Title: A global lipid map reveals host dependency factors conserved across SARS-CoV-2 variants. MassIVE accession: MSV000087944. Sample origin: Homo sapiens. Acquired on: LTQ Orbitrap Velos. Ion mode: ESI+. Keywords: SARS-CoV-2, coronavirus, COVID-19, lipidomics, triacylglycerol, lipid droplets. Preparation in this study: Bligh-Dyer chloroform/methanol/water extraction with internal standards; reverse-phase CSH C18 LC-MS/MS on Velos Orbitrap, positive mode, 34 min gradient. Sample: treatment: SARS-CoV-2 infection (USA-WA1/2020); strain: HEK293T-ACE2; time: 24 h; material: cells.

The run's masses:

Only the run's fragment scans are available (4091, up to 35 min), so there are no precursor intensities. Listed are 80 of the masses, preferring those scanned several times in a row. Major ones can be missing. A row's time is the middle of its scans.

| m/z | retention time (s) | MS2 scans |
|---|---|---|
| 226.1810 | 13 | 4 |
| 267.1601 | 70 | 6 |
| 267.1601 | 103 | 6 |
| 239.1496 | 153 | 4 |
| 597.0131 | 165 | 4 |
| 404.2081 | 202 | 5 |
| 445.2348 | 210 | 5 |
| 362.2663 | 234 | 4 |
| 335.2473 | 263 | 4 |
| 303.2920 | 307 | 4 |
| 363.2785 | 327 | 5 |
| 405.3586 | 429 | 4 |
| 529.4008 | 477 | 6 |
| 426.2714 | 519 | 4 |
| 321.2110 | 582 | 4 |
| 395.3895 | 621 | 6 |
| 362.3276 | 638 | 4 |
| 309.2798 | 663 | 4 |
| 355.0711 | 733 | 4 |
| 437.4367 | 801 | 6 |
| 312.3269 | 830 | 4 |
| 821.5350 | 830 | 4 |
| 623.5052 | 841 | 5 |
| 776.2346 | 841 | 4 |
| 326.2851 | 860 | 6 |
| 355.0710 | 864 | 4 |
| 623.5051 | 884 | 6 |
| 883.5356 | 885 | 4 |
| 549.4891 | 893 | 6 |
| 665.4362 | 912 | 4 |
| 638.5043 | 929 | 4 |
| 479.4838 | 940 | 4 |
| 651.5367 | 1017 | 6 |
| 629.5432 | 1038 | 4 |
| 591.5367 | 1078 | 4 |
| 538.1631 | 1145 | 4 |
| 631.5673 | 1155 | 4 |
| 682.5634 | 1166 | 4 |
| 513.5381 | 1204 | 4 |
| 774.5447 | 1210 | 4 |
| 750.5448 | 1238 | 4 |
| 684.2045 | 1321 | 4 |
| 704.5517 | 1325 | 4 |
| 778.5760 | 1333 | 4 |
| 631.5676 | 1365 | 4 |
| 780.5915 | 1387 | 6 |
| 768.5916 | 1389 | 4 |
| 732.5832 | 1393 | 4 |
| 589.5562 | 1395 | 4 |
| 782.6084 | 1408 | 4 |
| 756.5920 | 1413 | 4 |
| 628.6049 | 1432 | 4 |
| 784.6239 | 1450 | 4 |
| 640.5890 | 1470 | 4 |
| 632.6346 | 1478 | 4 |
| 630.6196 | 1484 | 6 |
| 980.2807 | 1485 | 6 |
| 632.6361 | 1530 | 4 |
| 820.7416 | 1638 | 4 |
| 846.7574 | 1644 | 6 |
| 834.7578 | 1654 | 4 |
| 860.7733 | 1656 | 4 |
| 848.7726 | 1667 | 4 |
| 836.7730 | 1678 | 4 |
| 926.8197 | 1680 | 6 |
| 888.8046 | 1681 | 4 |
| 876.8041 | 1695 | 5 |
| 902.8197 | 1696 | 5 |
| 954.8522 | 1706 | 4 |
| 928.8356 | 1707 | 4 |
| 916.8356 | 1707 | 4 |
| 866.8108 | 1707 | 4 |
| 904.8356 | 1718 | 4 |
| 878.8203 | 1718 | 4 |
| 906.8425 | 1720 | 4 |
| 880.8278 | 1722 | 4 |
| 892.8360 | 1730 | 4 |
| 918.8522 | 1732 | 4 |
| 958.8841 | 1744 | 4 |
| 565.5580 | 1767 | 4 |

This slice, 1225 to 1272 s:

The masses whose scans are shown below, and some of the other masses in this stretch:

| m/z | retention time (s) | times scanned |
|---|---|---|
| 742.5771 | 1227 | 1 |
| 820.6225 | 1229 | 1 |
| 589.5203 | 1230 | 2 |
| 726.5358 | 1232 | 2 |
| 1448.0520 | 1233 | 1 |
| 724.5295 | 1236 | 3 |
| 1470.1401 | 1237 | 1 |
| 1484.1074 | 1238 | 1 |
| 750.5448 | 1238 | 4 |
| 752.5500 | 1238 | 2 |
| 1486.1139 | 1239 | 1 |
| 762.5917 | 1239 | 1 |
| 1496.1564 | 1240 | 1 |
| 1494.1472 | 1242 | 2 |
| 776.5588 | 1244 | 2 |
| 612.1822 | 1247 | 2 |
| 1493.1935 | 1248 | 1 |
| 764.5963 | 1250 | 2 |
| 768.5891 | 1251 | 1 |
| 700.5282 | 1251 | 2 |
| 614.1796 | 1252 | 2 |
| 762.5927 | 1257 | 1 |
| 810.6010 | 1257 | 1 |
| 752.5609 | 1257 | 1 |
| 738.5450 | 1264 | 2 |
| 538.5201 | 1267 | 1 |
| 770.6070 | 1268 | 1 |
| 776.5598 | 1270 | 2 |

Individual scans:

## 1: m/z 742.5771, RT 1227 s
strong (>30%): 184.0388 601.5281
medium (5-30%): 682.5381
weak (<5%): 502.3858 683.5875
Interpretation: Tentative composition C42H81NO7P+. A better scan would help confirm this.

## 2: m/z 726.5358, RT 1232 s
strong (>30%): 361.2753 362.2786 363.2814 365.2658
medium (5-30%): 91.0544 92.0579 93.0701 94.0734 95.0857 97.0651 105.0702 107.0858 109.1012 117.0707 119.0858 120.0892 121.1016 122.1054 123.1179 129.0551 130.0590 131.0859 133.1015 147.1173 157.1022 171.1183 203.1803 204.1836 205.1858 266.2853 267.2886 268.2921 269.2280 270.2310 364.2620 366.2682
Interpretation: Ion formula C41H75NO7P+; adduct and structure open. Likely class: Glycerophospholipids. What was isolated is the M+2 isotope of that ion.

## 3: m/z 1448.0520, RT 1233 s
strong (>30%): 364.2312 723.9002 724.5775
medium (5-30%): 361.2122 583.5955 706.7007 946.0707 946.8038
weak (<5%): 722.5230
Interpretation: Tentative composition C82H149N2O14P2+. This ion alone may not settle the call. Much of the strong signal is not assigned to this ion.

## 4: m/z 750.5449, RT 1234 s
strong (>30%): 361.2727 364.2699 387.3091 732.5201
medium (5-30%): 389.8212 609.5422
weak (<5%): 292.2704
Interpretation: Tentative composition C43H77NO7P+.

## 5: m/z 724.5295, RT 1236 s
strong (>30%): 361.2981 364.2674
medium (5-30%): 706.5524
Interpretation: Tentative composition C41H75NO7P+.

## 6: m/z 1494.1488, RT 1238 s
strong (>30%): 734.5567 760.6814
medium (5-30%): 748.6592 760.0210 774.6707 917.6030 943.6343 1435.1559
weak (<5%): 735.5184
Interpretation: Tentative composition C80H164N2NaO16P2+. This ion alone may not settle the call. Much of the strong signal is not assigned to this ion.

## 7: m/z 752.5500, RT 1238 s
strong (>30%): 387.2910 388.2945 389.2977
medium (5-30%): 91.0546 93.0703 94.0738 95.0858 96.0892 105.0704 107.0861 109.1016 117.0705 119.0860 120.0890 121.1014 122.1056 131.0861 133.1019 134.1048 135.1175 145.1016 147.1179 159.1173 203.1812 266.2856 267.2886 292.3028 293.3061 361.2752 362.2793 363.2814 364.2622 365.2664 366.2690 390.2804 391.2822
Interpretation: Tentative composition C43H77NO7P+. What was isolated is the M+2 isotope of that ion.

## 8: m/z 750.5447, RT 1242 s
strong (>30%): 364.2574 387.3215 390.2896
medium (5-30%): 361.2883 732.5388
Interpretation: Tentative composition C43H77NO7P+.

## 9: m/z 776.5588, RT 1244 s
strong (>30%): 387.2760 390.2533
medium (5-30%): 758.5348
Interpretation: Ion formula C45H79NO7P+; adduct and structure open. Likely class: Glycerophospholipids. A better scan would help confirm this.

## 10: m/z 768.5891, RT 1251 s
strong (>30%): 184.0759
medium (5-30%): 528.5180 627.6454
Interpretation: Tentative composition C42H84NNaO7P+.
Peaks:
528.5180 C36H66NO+
184.0759 C12H10NO+

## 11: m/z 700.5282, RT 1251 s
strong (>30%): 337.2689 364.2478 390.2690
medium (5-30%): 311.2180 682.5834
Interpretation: Ion formula C39H75NO7P+; adduct and structure open. A better scan would help confirm this.

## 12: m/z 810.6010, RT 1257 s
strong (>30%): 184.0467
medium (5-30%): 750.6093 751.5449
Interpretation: Ion formula C46H85NO8P+; adduct and structure open. A better scan would help confirm this.

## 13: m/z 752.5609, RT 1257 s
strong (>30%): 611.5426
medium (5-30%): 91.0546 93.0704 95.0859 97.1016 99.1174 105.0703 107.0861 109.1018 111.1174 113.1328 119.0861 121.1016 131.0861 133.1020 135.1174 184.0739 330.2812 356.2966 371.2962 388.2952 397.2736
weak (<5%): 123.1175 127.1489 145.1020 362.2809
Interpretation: Ion formula C43H79NO7P+; adduct and structure open. Likely class: Glycerophospholipids.
Peaks:
611.5426 C41H71O3+
397.2736 C19H42O6P+
371.2962 C25H39O2+
356.2966 C24H38NO+
330.2812 C22H36NO+
184.0739 C5H15NO4P+
145.1020 C11H13+
135.1174 C10H15+
133.1020 C10H13+
131.0861 C10H11+
127.1489 C9H19+
123.1175 C9H15+
121.1016 C9H13+
119.0861 C9H11+
113.1328 C8H17+
111.1174 C8H15+
109.1018 C8H13+
107.0861 C8H11+
105.0703 C8H9+
99.1174 C7H15+
97.1016 C7H13+
95.0859 C7H11+
93.0704 C7H9+
91.0546 C7H7+

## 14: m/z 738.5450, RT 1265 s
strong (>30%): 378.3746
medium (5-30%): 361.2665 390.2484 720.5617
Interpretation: Ion formula C42H77NO7P+; adduct and structure open. Likely class: Glycerophospholipids. A better scan would help confirm this.
Peaks:
378.3746 C25H48NO+

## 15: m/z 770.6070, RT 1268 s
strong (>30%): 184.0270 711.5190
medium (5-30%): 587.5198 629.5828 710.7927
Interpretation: Tentative composition C44H85NO7P+.

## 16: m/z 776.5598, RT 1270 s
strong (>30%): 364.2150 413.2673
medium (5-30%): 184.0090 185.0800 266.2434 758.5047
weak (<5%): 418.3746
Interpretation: Ion formula C45H79NO7P+; adduct and structure open. A better scan would help confirm this.

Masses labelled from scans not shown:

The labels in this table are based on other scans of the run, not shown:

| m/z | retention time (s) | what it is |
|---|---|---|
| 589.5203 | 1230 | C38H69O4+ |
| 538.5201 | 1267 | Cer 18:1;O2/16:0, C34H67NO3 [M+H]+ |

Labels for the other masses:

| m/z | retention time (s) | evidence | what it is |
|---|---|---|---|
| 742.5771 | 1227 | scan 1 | tentatively C42H81NO7P+ |
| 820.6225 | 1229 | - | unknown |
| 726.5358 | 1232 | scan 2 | perhaps an isotope peak of C41H75NO7P+ |
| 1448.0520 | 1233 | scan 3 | tentatively C82H149N2O14P2+ (the spectrum may be mixed) |
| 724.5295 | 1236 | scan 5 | tentatively C41H75NO7P+ |
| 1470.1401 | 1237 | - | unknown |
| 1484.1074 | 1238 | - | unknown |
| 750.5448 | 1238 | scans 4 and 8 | tentatively C43H77NO7P+ |
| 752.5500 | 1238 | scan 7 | perhaps an isotope peak of C43H77NO7P+ |
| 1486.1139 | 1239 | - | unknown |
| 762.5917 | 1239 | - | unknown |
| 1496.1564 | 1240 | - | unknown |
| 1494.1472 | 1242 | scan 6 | tentatively C80H164N2NaO16P2+ (the spectrum may be mixed) |
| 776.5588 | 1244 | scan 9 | probably C45H79NO7P+ |
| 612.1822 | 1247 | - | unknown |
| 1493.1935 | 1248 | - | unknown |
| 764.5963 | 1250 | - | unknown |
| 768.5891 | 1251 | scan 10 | tentatively C42H84NNaO7P+ |
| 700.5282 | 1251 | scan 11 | probably C39H75NO7P+ |
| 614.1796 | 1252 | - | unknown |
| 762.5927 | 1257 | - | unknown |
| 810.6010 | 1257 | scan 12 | probably C46H85NO8P+ |
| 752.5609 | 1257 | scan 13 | C43H79NO7P+ |
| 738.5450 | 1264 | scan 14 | probably C42H77NO7P+ |
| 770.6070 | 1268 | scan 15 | tentatively C44H85NO7P+ |
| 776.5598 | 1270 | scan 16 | probably C45H79NO7P+ |